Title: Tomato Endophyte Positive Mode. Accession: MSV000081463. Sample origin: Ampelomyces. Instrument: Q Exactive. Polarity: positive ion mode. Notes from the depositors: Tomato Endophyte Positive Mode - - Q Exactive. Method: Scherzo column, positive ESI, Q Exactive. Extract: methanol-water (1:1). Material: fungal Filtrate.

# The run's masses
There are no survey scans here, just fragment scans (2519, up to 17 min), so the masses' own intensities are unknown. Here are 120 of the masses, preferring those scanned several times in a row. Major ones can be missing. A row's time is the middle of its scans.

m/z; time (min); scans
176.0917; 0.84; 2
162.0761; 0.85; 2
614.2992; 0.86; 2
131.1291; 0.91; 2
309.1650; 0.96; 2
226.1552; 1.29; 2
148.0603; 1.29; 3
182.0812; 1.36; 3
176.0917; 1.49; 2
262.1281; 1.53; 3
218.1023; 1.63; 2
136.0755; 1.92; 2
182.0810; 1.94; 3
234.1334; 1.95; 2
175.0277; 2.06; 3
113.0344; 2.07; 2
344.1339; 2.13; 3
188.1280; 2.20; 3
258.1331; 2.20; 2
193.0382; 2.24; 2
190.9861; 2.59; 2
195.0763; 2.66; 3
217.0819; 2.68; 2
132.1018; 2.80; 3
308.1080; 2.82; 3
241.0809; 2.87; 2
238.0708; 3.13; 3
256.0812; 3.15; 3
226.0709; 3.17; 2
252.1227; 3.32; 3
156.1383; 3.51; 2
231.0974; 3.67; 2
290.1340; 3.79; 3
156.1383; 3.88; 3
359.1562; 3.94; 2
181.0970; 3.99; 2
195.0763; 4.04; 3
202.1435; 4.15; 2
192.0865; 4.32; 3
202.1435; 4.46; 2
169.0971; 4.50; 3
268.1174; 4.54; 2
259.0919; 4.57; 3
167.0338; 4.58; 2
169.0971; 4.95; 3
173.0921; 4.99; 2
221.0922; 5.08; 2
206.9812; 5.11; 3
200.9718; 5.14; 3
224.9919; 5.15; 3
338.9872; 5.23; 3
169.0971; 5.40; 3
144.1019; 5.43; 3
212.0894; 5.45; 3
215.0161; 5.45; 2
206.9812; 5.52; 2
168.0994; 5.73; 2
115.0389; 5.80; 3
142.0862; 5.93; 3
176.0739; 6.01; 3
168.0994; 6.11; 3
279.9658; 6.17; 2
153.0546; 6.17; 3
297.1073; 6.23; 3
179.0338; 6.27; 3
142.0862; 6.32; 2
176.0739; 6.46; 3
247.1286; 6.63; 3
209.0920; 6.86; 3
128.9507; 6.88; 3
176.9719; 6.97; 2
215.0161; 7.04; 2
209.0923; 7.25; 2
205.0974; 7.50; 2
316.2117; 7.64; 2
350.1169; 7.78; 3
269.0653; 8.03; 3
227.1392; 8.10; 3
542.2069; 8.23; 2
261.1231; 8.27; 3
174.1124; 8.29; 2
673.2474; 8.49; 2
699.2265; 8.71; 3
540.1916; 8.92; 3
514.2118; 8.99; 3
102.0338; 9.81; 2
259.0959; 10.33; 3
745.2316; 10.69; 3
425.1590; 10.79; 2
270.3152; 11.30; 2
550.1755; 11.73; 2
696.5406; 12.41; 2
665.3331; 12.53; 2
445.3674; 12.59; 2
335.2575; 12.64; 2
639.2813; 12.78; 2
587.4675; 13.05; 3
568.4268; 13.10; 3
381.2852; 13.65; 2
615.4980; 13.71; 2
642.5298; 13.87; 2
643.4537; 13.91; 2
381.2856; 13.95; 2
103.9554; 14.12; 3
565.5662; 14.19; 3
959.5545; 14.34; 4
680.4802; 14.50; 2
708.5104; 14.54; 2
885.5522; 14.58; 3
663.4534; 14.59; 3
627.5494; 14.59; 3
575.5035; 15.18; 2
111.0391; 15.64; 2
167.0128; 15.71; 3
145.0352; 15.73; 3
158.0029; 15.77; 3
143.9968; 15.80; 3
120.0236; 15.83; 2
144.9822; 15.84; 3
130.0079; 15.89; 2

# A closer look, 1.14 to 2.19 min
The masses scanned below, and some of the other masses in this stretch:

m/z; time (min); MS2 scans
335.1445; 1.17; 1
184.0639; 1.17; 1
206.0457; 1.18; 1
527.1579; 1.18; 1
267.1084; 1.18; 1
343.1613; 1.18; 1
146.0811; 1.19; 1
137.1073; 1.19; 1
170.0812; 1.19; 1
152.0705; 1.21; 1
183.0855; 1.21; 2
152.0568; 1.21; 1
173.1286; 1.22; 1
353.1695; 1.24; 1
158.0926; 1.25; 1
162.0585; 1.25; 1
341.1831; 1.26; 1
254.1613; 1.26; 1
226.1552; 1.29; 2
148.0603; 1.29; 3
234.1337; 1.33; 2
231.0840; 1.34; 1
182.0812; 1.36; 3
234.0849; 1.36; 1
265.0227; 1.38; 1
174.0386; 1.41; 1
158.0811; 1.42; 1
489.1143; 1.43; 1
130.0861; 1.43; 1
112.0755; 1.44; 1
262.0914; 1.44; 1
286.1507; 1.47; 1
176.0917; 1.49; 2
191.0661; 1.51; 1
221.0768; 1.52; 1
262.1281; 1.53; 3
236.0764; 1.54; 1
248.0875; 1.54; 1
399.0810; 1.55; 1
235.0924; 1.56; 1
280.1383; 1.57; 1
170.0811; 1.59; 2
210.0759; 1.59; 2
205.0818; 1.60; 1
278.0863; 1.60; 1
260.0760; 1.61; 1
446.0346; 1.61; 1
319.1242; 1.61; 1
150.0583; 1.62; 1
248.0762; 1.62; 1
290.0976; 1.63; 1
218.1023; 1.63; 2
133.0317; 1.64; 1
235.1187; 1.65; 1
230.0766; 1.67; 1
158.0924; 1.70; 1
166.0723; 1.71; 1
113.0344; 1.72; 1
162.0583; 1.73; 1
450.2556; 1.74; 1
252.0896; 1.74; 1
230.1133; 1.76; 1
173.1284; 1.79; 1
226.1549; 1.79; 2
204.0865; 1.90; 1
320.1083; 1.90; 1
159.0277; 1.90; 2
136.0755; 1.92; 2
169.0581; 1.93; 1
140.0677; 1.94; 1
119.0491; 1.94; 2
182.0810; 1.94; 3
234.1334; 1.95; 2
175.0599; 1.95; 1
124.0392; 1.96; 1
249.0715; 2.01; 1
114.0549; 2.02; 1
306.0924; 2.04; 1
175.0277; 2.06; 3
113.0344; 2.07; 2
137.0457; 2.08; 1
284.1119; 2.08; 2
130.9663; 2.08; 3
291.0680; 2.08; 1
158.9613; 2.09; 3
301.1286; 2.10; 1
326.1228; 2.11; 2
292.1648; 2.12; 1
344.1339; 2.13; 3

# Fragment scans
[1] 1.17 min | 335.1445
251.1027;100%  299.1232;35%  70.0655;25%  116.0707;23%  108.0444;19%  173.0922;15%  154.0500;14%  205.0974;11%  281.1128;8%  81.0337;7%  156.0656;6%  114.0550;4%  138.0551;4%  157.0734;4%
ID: C13H23N2O8+; most likely C13H22N2O8 as [M+H]+. No structure assigned.
Ranked candidates for C13H22N2O8 [M+H]+: O=C(CNCC(=O)N1CCCC1C(=O)O)C(O)C(O)C(O)CO (in silico), p=0.17 | something else, p=0.83
Peak assignments: 299.1232: C13H19N2O6+ (loss of 2 H2O) | 281.1128: C13H17N2O5+ (loss of 3 H2O) | 251.1027: C12H15N2O4+ | 205.0974: C11H13N2O2+ | 173.0922: C7H13N2O3+ | 156.0656: C7H10NO3+ | 154.0500: C7H8NO3+ | 116.0707: C5H10NO2+ | 114.0550: C5H8NO2+ | 108.0444: C6H6NO+ | 81.0337: C5H5O+ | 70.0655: C4H8N+

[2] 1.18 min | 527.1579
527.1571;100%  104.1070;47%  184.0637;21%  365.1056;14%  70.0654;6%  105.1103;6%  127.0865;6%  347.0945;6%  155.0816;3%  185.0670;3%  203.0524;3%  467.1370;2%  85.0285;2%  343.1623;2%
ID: Best formula C26H19FN8O4 as [M+H]+; not identified further.
Peak assignments: 527.1571: C26H20FN8O4+ (precursor) | 467.1370: C24H16FN8O2+ (loss of C2H4O2) | 347.0945: C19H12FN4O2+ | 184.0637: C6H7FN5O+ | 155.0816: C7H11N2O2+ | 127.0865: C6H11N2O+ | 85.0285: C4H5O2+ | 70.0654: C4H8N+

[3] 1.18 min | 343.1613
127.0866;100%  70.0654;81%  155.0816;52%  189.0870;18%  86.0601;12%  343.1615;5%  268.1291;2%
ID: C14H23N4O6+; most likely C14H22N4O6 as [M+H]+. No structure assigned. Likely class: Carboxylic acids and derivatives.
Ranked candidates for C14H22N4O6 [M+H]+: NCC(=O)N1CCCC1C(=O)N1CC(O)CC1C(=O)NCC(=O)O (in silico), p=0.20 | something else, p=0.80
Peak assignments: 343.1615: C14H23N4O6+ (precursor) | 189.0870: C7H13N2O4+ | 155.0816: C7H11N2O2+ | 127.0866: C6H11N2O+ | 86.0601: C4H8NO+ | 70.0654: C4H8N+

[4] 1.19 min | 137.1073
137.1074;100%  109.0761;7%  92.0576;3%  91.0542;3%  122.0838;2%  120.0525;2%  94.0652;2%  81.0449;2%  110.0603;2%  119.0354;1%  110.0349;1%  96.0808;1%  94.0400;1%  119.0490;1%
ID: C8H13N2+; most likely C8H12N2 as [M+H]+. No structure assigned.
Peak assignments: 137.1074: C8H13N2+ (precursor) | 122.0838: C7H10N2+• | 109.0761: C6H9N2+ (loss of C2H4) | 96.0808: C6H10N+ (loss of C2H3N) | 94.0652: C6H8N+ (loss of C2H5N) | 91.0542: C7H7+ (loss of CH6N2) | 81.0449: C4H5N2+ (loss of C4H8)

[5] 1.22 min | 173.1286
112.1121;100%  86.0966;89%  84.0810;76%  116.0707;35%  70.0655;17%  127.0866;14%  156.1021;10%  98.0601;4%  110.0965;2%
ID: The ion is C8H17N2O2+.
Peak assignments: 156.1021: C8H14NO2+ (loss of NH3) | 127.0866: C6H11N2O+ (loss of C2H6O) | 116.0707: C5H10NO2+ (loss of C3H7N) | 112.1121: C7H14N+ (loss of CH3NO2) | 98.0601: C5H8NO+ (loss of C3H9NO) | 86.0966: C5H12N+ (loss of C3H5NO2) | 84.0810: C5H10N+ (loss of C3H7NO2) | 70.0655: C4H8N+

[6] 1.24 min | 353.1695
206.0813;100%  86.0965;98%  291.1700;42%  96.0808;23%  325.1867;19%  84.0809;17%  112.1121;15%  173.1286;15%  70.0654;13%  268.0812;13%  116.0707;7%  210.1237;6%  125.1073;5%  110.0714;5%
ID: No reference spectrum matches. Formula candidates: C17H25N2O6+ 0.09. Fragments with one fitting formula: 173.1286 C8H17N2O2+, 125.1073 C7H13N2+, 116.0707 C5H10NO2+, 112.1121 C7H14N+, 96.0808 C6H10N+, 86.0965 C5H12N+, 84.0809 C5H10N+, 70.0654 C4H8N+. Possible markers: 86.0965 (leucine or isoleucine immonium), 84.0809 (lysine or pipecolate immonium).

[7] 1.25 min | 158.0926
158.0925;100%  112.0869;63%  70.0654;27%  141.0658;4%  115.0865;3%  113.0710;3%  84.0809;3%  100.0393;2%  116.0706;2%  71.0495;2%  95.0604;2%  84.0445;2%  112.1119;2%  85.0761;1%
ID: The ion is C6H12N3O2+. Likely class: Carboxylic acids and derivatives.
Peak assignments: 158.0925: C6H12N3O2+ (precursor) | 141.0658: C6H9N2O2+ (loss of NH3) | 115.0865: C5H11N2O+ (loss of HNCO) | 113.0710: C5H9N2O+ (loss of CH3NO) | 112.0869: C5H10N3+ (loss of CH2O2) | 70.0654: C4H8N+ (loss of C2H4N2O2)

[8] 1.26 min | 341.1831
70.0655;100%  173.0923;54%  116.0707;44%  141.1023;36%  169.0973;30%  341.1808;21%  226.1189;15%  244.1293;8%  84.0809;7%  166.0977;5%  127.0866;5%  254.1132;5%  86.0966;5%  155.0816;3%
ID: C15H25N4O5+; most likely C15H24N4O5 as [M+H]+. No structure assigned. Likely class: Polypeptides.
Ranked candidates for C15H24N4O5 [M+H]+: CC(NC(=O)C1CCCN1)C(=O)NCC(=O)N1CCCC1C(=O)O (in silico), p=0.23 | something else, p=0.77
Peak assignments: 341.1808: C15H25N4O5+ (precursor) | 254.1132: C11H16N3O4+ (loss of C4H9NO) | 244.1293: C10H18N3O4+ (loss of C5H7NO) | 226.1189: C10H16N3O3+ | 173.0923: C7H13N2O3+ | 169.0973: C8H13N2O2+ | 166.0977: C8H12N3O+ | 141.1023: C7H13N2O+ | 127.0866: C6H11N2O+ | 116.0707: C5H10NO2+ | 86.0966: C5H12N+ | 84.0809: C5H10N+ | 70.0655: C4H8N+

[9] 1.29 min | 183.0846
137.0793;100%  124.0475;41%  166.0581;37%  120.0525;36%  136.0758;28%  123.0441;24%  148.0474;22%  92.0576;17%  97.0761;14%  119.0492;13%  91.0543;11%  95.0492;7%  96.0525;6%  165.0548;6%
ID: The ion is C9H12NO3+. The selected precursor is its M+1 isotope peak.

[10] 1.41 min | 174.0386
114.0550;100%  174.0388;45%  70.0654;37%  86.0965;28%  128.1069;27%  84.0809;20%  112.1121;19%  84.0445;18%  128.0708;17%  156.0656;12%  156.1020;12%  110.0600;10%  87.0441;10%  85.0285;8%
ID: The ion is C5H5N5NaO+. This ion alone may not settle the call. Much of the strong signal is not assigned to this ion.

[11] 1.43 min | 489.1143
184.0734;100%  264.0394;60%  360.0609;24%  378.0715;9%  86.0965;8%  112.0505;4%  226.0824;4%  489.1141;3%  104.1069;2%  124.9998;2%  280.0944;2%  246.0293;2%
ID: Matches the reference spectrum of Citicoline. Formula C14H26N4O11P2, ion [M+H]+, structure C[N+](C)(C)CCOP(=O)(O)OP(=O)([O-])OCC1OC(n2ccc(=N)nc2O)C(O)C1O. No standard was run, so an isomer is possible. Compound class: Nucleosides, nucleotides, and analogues > Pyrimidine nucleotides.
Peak assignments: 489.1141: C14H27N4O11P2+ (precursor) | 378.0715: C10H22NO10P2+ | 360.0609: C10H20NO9P2+ | 280.0944: C10H19NO6P+ | 264.0394: C5H16NO7P2+ | 226.0824: C9H12N3O4+ | 184.0734: C5H15NO4P+ phosphocholine head group | 124.9998: C2H6O4P+ | 112.0505: C4H6N3O+ | 104.1069: C5H14NO+ choline | 86.0965: C5H12N+

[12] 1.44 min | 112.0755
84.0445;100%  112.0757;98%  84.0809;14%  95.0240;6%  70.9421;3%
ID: The ion is C6H10NO+.
Peak assignments: 112.0757: C6H10NO+ (precursor) | 84.0809: C5H10N+ (loss of CO) | 84.0445: C4H6NO+ (loss of C2H4)

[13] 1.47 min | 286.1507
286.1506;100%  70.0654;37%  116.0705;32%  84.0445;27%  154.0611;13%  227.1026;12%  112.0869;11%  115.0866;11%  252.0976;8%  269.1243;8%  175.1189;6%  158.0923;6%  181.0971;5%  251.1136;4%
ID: C11H20N5O4+; most likely C11H19N5O4 as [M+H]+. No structure assigned. Likely class: Carboxylic acids and derivatives.
Ranked candidates for C11H19N5O4 [M+H]+: NC(N)=NCCCC(NC(=O)C1CCC(=O)N1)C(=O)O, p=0.17 | something else, p=0.83
Peak assignments: 286.1506: C11H20N5O4+ (precursor) | 269.1243: C11H17N4O4+ (loss of NH3) | 251.1136: C11H15N4O3+ (loss of H2O + NH3) | 227.1026: C10H15N2O4+ (loss of CH5N3) | 181.0971: C9H13N2O2+ | 175.1189: C6H15N4O2+ | 158.0923: C6H12N3O2+ | 154.0611: C6H8N3O2+ | 116.0705: C5H10NO2+ | 115.0866: C5H11N2O+ | 112.0869: C5H10N3+ | 84.0445: C4H6NO+ | 70.0654: C4H8N+

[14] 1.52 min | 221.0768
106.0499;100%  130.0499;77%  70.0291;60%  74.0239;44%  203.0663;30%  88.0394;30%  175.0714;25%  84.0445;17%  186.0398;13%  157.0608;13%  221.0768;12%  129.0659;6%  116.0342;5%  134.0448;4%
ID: C7H13N2O6+; most likely C7H12N2O6 as [M+H]+. No structure assigned.
Ranked candidates for C7H12N2O6 [M+H]+: beta-Aspartylserine, NC(CC(=O)NC(CO)C(=O)O)C(=O)O, p=0.37 | Asp-Ser, NC(CC(=O)O)C(=O)NC(CO)C(=O)O, p=0.04 | something else, p=0.59
Peak assignments: 221.0768: C7H13N2O6+ (precursor) | 203.0663: C7H11N2O5+ (loss of H2O) | 186.0398: C7H8NO5+ (loss of H2O + NH3) | 175.0714: C6H11N2O4+ (loss of CH2O2) | 157.0608: C6H9N2O3+ (loss of CH2O2 + H2O) | 134.0448: C4H8NO4+ (loss of C3H5NO2) | 130.0499: C5H8NO3+ (loss of C2H5NO3) | 129.0659: C5H9N2O2+ (loss of C2H4O4) | 116.0342: C4H6NO3+ | 106.0499: C3H8NO3+ | 88.0394: C3H6NO2+ | 84.0445: C4H6NO+ | 74.0239: C2H4NO2+ | 70.0291: C3H4NO+

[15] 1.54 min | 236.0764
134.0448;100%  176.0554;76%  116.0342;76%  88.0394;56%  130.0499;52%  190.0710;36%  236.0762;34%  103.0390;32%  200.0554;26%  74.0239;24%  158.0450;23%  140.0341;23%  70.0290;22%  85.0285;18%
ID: C8H14NO7+; most likely C8H13NO7 as [M+H]+. No structure assigned. Likely class: Carboxylic acids and derivatives.
Ranked candidates for C8H13NO7 [M+H]+: O=C(O)CC(O)CNC(CC(=O)O)C(=O)O (in silico), p=0.07 | 2-[(1-carboxy-3-hydroxypropan-2-yl)amino]butanedioic acid, O=C(O)CC(CO)NC(CC(=O)O)C(=O)O, p=0.06 | something else, p=0.87
Peak assignments: 236.0762: C8H14NO7+ (precursor) | 200.0554: C8H10NO5+ (loss of 2 H2O) | 190.0710: C7H12NO5+ (loss of CH2O2) | 176.0554: C6H10NO5+ (loss of C2H4O2) | 158.0450: C6H8NO4+ (loss of C2H6O3) | 140.0341: C6H6NO3+ | 134.0448: C4H8NO4+ | 130.0499: C5H8NO3+ | 116.0342: C4H6NO3+ | 103.0390: C4H7O3+ | 88.0394: C3H6NO2+ | 85.0285: C4H5O2+ | 74.0239: C2H4NO2+ | 70.0290: C3H4NO+

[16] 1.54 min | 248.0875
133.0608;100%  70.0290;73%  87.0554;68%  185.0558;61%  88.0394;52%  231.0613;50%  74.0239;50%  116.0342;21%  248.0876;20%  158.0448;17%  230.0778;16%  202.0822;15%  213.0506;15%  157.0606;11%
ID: The ion is C8H14N3O6+. Likely class: Carboxylic acids and derivatives.
Peak assignments: 248.0876: C8H14N3O6+ (precursor) | 231.0613: C8H11N2O6+ (loss of NH3) | 230.0778: C8H12N3O5+ (loss of H2O) | 213.0506: C8H9N2O5+ (loss of H2O + NH3) | 202.0822: C7H12N3O4+ (loss of CH2O2) | 185.0558: C7H9N2O4+ (loss of CH5NO2) | 158.0448: C6H8NO4+ (loss of C2H6N2O2) | 157.0606: C6H9N2O3+ (loss of C2H5NO3) | 133.0608: C4H9N2O3+ | 116.0342: C4H6NO3+ | 88.0394: C3H6NO2+ | 87.0554: C3H7N2O+ | 74.0239: C2H4NO2+ | 70.0290: C3H4NO+

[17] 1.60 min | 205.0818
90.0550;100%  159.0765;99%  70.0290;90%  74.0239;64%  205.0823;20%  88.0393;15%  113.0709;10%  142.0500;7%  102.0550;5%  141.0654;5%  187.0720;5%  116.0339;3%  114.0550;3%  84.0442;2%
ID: C7H13N2O5+; most likely C7H12N2O5 as [M+H]+. No structure assigned.
Ranked candidates for C7H12N2O5 [M+H]+: beta-aspartyl-alanine, CC(NC(=O)CC(N)C(=O)O)C(=O)O, p=0.38 | aspartylalanine, CC(NC(=O)C(N)CC(=O)O)C(=O)O, p=0.14 | Ala-asp, CC(N)C(=O)NC(CC(=O)O)C(=O)O, p=0.03 | something else, p=0.45
Peak assignments: 205.0823: C7H13N2O5+ (precursor) | 187.0720: C7H11N2O4+ (loss of H2O) | 159.0765: C6H11N2O3+ (loss of CH2O2) | 142.0500: C6H8NO3+ (loss of CH5NO2) | 141.0654: C6H9N2O2+ (loss of CH2O2 + H2O) | 113.0709: C5H9N2O+ (loss of C2H4O4) | 102.0550: C4H8NO2+ | 90.0550: C3H8NO2+ | 88.0393: C3H6NO2+ | 74.0239: C2H4NO2+ | 70.0290: C3H4NO+

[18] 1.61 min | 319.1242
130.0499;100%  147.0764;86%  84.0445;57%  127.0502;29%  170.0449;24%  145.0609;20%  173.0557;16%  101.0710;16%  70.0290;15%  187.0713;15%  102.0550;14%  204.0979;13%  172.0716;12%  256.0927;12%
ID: C11H19N4O7+; most likely C11H18N4O7 as [M+H]+. No structure assigned.
Peak assignments: 256.0927: C10H14N3O5+ (loss of CH5NO2) | 204.0979: C7H14N3O4+ | 187.0713: C7H11N2O4+ | 173.0557: C6H9N2O4+ | 172.0716: C6H10N3O3+ | 170.0449: C7H8NO4+ | 147.0764: C5H11N2O3+ | 145.0609: C5H9N2O3+ | 130.0499: C5H8NO3+ | 127.0502: C5H7N2O2+ | 102.0550: C4H8NO2+ | 101.0710: C4H9N2O+ | 84.0445: C4H6NO+ | 70.0290: C3H4NO+

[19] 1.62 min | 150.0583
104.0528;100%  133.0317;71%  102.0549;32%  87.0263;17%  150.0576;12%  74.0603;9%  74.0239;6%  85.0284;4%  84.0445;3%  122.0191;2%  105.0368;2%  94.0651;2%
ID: [M+H]+, C5H11NO2S, CSCCC(N)C(=O)O, Methionine [level 2]. Compound class: Organic acids and derivatives / Carboxylic acids and derivatives.
Peak assignments: 150.0576: C5H12NO2S+ (precursor) | 133.0317: C5H9O2S+ (loss of NH3) | 105.0368: C4H9OS+ (loss of CH3NO) | 104.0528: C4H10NS+ (loss of CH2O2) | 102.0549: C4H8NO2+ (loss of CH4S) | 87.0263: C4H7S+ (loss of CH5NO2) | 85.0284: C4H5O2+ | 84.0445: C4H6NO+ | 74.0603: C3H8NO+ (loss of C2H4OS) | 74.0239: C2H4NO2+ (loss of C3H8S)

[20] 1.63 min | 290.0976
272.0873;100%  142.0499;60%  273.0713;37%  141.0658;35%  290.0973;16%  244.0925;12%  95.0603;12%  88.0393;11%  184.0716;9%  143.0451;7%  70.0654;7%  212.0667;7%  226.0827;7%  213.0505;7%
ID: The ion is C10H16N3O7+.
Peak assignments: 290.0973: C10H16N3O7+ (precursor) | 273.0713: C10H13N2O7+ (loss of NH3) | 272.0873: C10H14N3O6+ (loss of H2O) | 244.0925: C9H14N3O5+ (loss of CH2O2) | 226.0827: C9H12N3O4+ (loss of CH2O2 + H2O) | 213.0505: C8H9N2O5+ (loss of C2H7NO2) | 212.0667: C8H10N3O4+ (loss of C2H6O3) | 184.0716: C7H10N3O3+ | 143.0451: C5H7N2O3+ | 142.0499: C6H8NO3+ | 141.0658: C6H9N2O2+ | 95.0603: C5H7N2+ | 88.0393: C3H6NO2+ | 70.0654: C4H8N+

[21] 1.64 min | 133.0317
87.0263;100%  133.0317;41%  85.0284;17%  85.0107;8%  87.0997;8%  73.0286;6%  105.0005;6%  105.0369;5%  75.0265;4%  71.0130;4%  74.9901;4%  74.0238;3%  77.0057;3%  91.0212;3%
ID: Elutes with scan 19, and together they fit one molecule, C5H11NO2S, as [M+H]+ there and [M+H-NH3]+ here. So this ion is probably C5H9O2S+.
Peak assignments: 133.0317: C5H9O2S+ (precursor) | 105.0369: C4H9OS+ (loss of CO) | 105.0005: C3H5O2S+ (loss of C2H4) | 87.0263: C4H7S+ (loss of CH2O2) | 85.0284: C4H5O2+ (loss of CH4S) | 85.0107: C4H5S+ (loss of CH4O2) | 75.0265: C3H7S+ (loss of C2H2O2) | 73.0286: C3H5O2+ (loss of C2H4S) | 71.0130: C3H3O2+ (loss of C2H6S)

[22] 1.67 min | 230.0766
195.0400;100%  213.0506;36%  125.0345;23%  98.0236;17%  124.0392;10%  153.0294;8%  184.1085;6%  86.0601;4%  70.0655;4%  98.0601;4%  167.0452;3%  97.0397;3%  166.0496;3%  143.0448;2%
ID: The ion is C8H12N3O5+.
Ranked candidates for C8H11N3O5 [M+H]+: NC(=O)CC1NC(=O)C(CC(=O)O)NC1=O (in silico), p=0.05 | NC(=O)C=CC(=O)NC(CC(N)=O)C(=O)O (in silico), p=0.05 | something else, p=0.90
Peak assignments: 213.0506: C8H9N2O5+ (loss of NH3) | 195.0400: C8H7N2O4+ (loss of H2O + NH3) | 153.0294: C6H5N2O3+ (loss of C2H7NO2) | 125.0345: C5H5N2O2+ | 124.0392: C6H6NO2+ | 98.0236: C4H4NO2+

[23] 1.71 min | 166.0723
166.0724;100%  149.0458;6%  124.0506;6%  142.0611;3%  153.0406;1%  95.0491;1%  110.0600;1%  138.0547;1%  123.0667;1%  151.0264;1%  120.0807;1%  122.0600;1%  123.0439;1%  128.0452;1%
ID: C6H8N5O+; most likely C6H7N5O as [M+H]+. No structure assigned. Likely class: Imidazopyrimidines.
Ranked candidates for C6H7N5O [M+H]+: 7-MeG, Cn1cnc2nc(N)nc(O)c21, p=0.31 | 1-Methylguanine, Cn1c(N)nc2nc[nH]c2c1=O, p=0.09 | 9-Methylguanine, Cn1cnc2c(O)nc(N)nc21, p=0.04 | something else, p=0.56
Peak assignments: 166.0724: C6H8N5O+ (precursor) | 149.0458: C6H5N4O+ (loss of NH3) | 124.0506: C5H6N3O+ (loss of CH2N2) | 123.0667: C5H7N4+ (loss of HNCO)

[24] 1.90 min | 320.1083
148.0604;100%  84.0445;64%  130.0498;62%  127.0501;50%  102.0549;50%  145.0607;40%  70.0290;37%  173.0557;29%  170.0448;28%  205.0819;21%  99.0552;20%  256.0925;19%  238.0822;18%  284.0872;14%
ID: C11H18N3O8+; most likely C11H17N3O8 as [M+H]+. No structure assigned.
Ranked candidates for C11H17N3O8 [M+H]+: Asp-Gly-Glu, NC(CC(=O)O)C(=O)NCC(=O)NC(CCC(=O)O)C(=O)O, p=0.26 | NC(CC(=O)NCC(=O)NC(CCC(=O)O)C(=O)O)C(=O)O (in silico), p=0.04 | something else, p=0.70
Peak assignments: 284.0872: C11H14N3O6+ (loss of 2 H2O) | 256.0925: C10H14N3O5+ (loss of CH2O2 + H2O) | 238.0822: C10H12N3O4+ | 205.0819: C7H13N2O5+ | 173.0557: C6H9N2O4+ | 170.0448: C7H8NO4+ | 148.0604: C5H10NO4+ | 145.0607: C5H9N2O3+ | 130.0498: C5H8NO3+ | 127.0501: C5H7N2O2+ | 102.0549: C4H8NO2+ | 99.0552: C4H7N2O+ | 84.0445: C4H6NO+ | 70.0290: C3H4NO+

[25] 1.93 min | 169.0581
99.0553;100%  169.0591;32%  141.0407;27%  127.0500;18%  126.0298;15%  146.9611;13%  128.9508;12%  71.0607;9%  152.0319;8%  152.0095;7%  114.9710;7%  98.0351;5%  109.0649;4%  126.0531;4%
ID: Likely Glutamine, NC(=O)CCC(N)C(=O)O (C5H10N2O3, [M+Na]+). Likely class: Carboxylic acids and derivatives. This ion alone may not settle the call.
Peak assignments: 169.0591: C5H10N2NaO3+ (precursor) | 152.0319: C5H7NNaO3+ (loss of NH3) | 127.0500: C5H7N2O2+ | 99.0553: C4H7N2O+ (loss of CH3NaO2) | 71.0607: C3H7N2+ (loss of C2H3NaO3)

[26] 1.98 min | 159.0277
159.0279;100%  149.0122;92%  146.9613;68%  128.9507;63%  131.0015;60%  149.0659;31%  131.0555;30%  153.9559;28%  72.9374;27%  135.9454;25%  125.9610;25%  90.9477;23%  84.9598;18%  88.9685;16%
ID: Likely inorganic or metal-containing ion.

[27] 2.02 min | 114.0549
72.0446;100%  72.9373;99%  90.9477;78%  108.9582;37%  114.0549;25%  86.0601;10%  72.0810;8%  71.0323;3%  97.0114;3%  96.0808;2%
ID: The ion is C5H8NO2+. May be an in-source fragment. Much of the strong signal is not assigned to this ion.

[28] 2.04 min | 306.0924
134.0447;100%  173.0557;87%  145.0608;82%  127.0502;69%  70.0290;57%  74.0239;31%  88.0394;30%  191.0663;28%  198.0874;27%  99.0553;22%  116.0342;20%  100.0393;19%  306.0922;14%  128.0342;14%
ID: Ion formula probably C10H16N3O8+.
Peak assignments: 306.0922: C10H16N3O8+ (precursor) | 198.0874: C8H12N3O3+ | 191.0663: C6H11N2O5+ | 173.0557: C6H9N2O4+ | 145.0608: C5H9N2O3+ | 134.0447: C4H8NO4+ | 128.0342: C5H6NO3+ | 127.0502: C5H7N2O2+ | 116.0342: C4H6NO3+ | 100.0393: C4H6NO2+ | 99.0553: C4H7N2O+ | 88.0394: C3H6NO2+ | 74.0239: C2H4NO2+ | 70.0290: C3H4NO+

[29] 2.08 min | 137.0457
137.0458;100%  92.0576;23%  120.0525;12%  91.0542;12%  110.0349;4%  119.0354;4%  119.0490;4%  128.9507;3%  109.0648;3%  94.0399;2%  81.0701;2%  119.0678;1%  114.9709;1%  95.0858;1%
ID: C5H5N4O+; most likely C5H4N4O as [M+H]+. No structure assigned.

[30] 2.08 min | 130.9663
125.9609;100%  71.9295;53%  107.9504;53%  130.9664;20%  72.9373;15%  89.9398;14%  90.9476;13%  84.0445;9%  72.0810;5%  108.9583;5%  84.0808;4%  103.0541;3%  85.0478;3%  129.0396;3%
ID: Likely inorganic or metal-containing ion.

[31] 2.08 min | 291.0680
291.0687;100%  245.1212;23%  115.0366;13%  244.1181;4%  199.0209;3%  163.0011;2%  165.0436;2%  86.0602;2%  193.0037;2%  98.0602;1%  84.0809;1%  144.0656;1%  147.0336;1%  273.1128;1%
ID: The ion is C9H16NaO9+. This scan alone may not settle the call.

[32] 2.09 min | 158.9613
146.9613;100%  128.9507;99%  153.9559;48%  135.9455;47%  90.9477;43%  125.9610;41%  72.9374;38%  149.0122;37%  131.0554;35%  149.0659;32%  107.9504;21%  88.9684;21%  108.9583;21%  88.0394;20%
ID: Likely salt cluster ion.

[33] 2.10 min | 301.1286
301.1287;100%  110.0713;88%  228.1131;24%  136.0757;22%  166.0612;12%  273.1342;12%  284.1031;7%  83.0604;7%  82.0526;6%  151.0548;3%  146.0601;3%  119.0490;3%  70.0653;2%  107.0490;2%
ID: C15H17N4O3+; most likely C15H16N4O3 as [M+H]+. No structure assigned. Likely class: Carboxylic acids and derivatives.
Ranked candidates: O=C1NC(Cc2cnc[nH]2)C(=O)NC1Cc1ccc(O)cc1 as [M+H]+ (in silico), p=0.19 | YH dipeptide, NC(Cc1ccc(O)cc1)C(=O)NC(Cc1cnc[nH]1)C(=O)O as [M+H-H2O]+, p=0.05 | something else, p=0.76
Peak assignments: 301.1287: C15H17N4O3+ (precursor) | 284.1031: C15H14N3O3+ (loss of NH3) | 273.1342: C14H17N4O2+ (loss of CO) | 228.1131: C13H14N3O+ (loss of C2H3NO2) | 166.0612: C7H8N3O2+ | 136.0757: C8H10NO+ | 110.0713: C5H8N3+ | 83.0604: C4H7N2+

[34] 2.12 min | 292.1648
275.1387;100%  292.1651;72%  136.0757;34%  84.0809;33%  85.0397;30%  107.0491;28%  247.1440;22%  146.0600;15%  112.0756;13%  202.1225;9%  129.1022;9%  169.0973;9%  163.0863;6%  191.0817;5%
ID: C15H22N3O3+; most likely C15H21N3O3 as [M+H]+. No structure assigned. Likely class: Carboxylic acids and derivatives.
Peak assignments: 292.1651: C15H22N3O3+ (precursor) | 275.1387: C15H19N2O3+ (loss of NH3) | 247.1440: C14H19N2O2+ (loss of CH3NO) | 202.1225: C13H16NO+ (loss of C2H6N2O2) | 191.0817: C10H11N2O2+ | 169.0973: C8H13N2O2+ | 163.0863: C9H11N2O+ | 146.0600: C9H8NO+ | 136.0757: C8H10NO+ | 129.1022: C6H13N2O+ | 112.0756: C6H10NO+ | 107.0491: C7H7O+ | 85.0397: C3H5N2O+ | 84.0809: C5H10N+

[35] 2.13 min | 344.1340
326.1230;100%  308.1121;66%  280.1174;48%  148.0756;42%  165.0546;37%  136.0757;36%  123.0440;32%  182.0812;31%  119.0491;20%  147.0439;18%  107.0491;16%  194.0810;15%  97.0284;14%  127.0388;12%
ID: C15H22NO8+; most likely C15H21NO8 as [M+H]+. No structure assigned. Likely class: Carboxylic acids and derivatives.
Ranked candidates for C15H21NO8 [M+H]+: N-(1-deoxy-fructopyranos-1-yl)-tyrosine betaine, O=C(O)C(Cc1ccc(O)cc1)NCC1(O)OCC(O)C(O)C1O, p=0.18 | N-Fructosyl tyrosine, O=C(O)C(Cc1ccc(O)cc1)NCC1(O)OC(CO)C(O)C1O, p=0.17 | O=C(O)C(Cc1ccc(O)cc1)NCC(=O)C(O)C(O)C(O)CO, p=0.03 | something else, p=0.62
Peak assignments: 326.1230: C15H20NO7+ (loss of H2O) | 308.1121: C15H18NO6+ (loss of 2 H2O) | 280.1174: C14H18NO5+ (loss of CH2O2 + H2O) | 194.0810: C10H12NO3+ | 182.0812: C9H12NO3+ | 165.0546: C9H9O3+ | 148.0756: C9H10NO+ | 147.0439: C9H7O2+ | 136.0757: C8H10NO+ | 127.0388: C6H7O3+ | 123.0440: C7H7O2+ | 119.0491: C8H7O+ | 107.0491: C7H7O+ | 97.0284: C5H5O2+

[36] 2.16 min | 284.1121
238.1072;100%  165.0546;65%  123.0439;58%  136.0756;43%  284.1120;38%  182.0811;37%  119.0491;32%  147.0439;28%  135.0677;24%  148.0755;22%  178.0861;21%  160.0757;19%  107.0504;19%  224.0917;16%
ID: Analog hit: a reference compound | O=C(O)CC(NC(Cc1ccc(O)cc1)C(=O)O)C(=O)O | [M+H]+ | delta -13.9793 | +H2 -O. 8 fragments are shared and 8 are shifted. That gives C13H17NO6 ([M+H]+). The scaffold is a hypothesis.
Peak assignments: 284.1120: C13H18NO6+ (precursor) | 238.1072: C12H16NO4+ (loss of CH2O2) | 224.0917: C11H14NO4+ (loss of C2H4O2) | 178.0861: C10H12NO2+ | 165.0546: C9H9O3+ | 160.0757: C10H10NO+ | 147.0439: C9H7O2+ | 136.0756: C8H10NO+ | 135.0677: C8H9NO+• | 123.0439: C7H7O2+ | 119.0491: C8H7O+

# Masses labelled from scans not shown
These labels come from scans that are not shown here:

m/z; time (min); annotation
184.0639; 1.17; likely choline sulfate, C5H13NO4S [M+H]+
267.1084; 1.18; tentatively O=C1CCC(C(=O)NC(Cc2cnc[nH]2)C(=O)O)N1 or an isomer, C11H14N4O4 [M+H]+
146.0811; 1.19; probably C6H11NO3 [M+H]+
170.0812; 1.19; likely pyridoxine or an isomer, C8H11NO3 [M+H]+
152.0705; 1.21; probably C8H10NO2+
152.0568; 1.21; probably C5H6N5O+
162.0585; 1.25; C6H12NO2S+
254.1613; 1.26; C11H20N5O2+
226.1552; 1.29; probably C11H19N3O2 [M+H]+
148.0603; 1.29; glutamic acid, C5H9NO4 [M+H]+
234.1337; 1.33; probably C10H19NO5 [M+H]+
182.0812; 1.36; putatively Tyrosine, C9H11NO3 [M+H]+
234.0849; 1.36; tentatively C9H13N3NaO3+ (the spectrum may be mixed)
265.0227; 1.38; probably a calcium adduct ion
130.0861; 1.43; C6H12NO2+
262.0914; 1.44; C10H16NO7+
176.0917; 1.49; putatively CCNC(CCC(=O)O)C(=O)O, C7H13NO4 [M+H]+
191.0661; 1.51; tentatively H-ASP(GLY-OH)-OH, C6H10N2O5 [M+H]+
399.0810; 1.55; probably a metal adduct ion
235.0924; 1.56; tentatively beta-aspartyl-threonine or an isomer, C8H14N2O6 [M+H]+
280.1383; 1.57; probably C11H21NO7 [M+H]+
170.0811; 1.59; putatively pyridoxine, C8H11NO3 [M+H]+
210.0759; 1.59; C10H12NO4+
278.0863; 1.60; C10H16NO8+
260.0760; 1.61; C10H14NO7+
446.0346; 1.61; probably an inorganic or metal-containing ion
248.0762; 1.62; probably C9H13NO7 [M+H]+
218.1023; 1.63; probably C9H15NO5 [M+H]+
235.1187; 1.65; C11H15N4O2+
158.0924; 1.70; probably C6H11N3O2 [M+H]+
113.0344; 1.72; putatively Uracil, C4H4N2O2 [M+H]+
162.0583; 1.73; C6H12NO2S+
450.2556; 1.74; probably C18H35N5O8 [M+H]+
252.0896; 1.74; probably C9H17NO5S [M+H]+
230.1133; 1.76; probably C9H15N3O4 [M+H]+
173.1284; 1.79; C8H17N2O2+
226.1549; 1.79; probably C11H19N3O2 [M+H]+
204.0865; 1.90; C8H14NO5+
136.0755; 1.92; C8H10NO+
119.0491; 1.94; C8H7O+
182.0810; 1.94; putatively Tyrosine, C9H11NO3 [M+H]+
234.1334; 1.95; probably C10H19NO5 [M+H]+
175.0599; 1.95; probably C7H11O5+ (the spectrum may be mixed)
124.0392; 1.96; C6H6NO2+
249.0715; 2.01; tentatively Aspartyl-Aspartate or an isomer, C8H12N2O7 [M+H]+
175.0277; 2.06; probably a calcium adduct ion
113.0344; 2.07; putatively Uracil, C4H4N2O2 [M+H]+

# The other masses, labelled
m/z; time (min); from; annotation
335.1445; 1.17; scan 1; probably C13H22N2O8 [M+H]+
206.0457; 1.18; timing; probably [M+Na]+ of the molecule that gives 184.0639 (likely choline sulfate)
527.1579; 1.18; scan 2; probably C26H19FN8O4 [M+H]+
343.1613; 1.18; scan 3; probably C14H22N4O6 [M+H]+
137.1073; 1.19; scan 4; probably C8H12N2 [M+H]+
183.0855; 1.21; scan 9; perhaps an isotope peak of C9H12NO3+
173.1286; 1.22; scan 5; C8H17N2O2+
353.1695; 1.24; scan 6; unknown
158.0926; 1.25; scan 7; C6H12N3O2+
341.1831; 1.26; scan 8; probably C15H24N4O5 [M+H]+
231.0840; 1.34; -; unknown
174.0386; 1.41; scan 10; probably C5H5N5NaO+ (the spectrum may be mixed)
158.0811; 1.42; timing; probably [M+H-H2O]+ of the molecule that gives 176.0917 (putatively CCNC(CCC(=O)O)C(=O)O)
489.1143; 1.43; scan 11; putatively Citicoline, C14H26N4O11P2 [M+H]+
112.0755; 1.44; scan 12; C6H10NO+
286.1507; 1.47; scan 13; probably C11H19N5O4 [M+H]+
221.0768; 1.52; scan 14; probably C7H12N2O6 [M+H]+
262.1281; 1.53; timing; probably [M+H-H2O]+ of the molecule that gives 280.1383 (C11H21NO7)
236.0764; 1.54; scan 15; probably C8H13NO7 [M+H]+
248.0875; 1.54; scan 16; C8H14N3O6+
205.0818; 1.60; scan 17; probably C7H12N2O5 [M+H]+
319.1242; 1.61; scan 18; probably C11H18N4O7 [M+H]+
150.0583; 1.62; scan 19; putatively Methionine, C5H11NO2S [M+H]+
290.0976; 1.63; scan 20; C10H16N3O7+
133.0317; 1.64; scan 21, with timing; probably [M+H-NH3]+ of the molecule that gives 150.0583 (putatively Methionine)
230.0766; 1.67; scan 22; C8H12N3O5+
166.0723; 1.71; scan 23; probably C6H7N5O [M+H]+
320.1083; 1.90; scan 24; probably C11H17N3O8 [M+H]+
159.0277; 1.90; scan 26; probably an inorganic or metal-containing ion
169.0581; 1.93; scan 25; likely Glutamine, C5H10N2O3 [M+Na]+
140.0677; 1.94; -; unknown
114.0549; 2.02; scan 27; probably C5H8NO2+ (the spectrum may be mixed)
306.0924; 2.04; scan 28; tentatively C10H16N3O8+
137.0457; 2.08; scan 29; probably C5H4N4O [M+H]+
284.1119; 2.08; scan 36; probably C13H17NO6 [M+H]+
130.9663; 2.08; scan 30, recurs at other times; probably an inorganic or metal-containing ion (perhaps background, or a peak's tail)
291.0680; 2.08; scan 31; probably C9H16NaO9+
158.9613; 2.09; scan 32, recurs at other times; probably a salt cluster ion (perhaps background, or a peak's tail)
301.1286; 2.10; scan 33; probably C15H16N4O3 [M+H]+
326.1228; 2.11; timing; probably [M+H-H2O]+ of the molecule that gives 344.1339 (C15H21NO8)
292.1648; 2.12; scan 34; probably C15H21N3O3 [M+H]+
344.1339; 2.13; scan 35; probably C15H21NO8 [M+H]+

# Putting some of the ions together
- At 1.17 min, 2 masses probably come from one molecule, likely choline sulfate (C5H13NO4S): 184.0639 [M+H]+ and 206.0457 [M+Na]+.
- At 1.49 min, 2 masses probably come from one molecule, putatively CCNC(CCC(=O)O)C(=O)O (C7H13NO4): 176.0917 [M+H]+ and 158.0811 [M+H-H2O]+.
- At 1.57 min, 2 masses probably come from one molecule, C11H21NO7: 280.1383 [M+H]+ and 262.1281 [M+H-H2O]+.
- At 1.62 min, 2 masses probably come from one molecule, putatively Methionine (C5H11NO2S): 150.0583 [M+H]+ and 133.0317 [M+H-NH3]+.
- At 2.13 min, 2 masses probably come from one molecule, C15H21NO8: 344.1339 [M+H]+ and 326.1228 [M+H-H2O]+.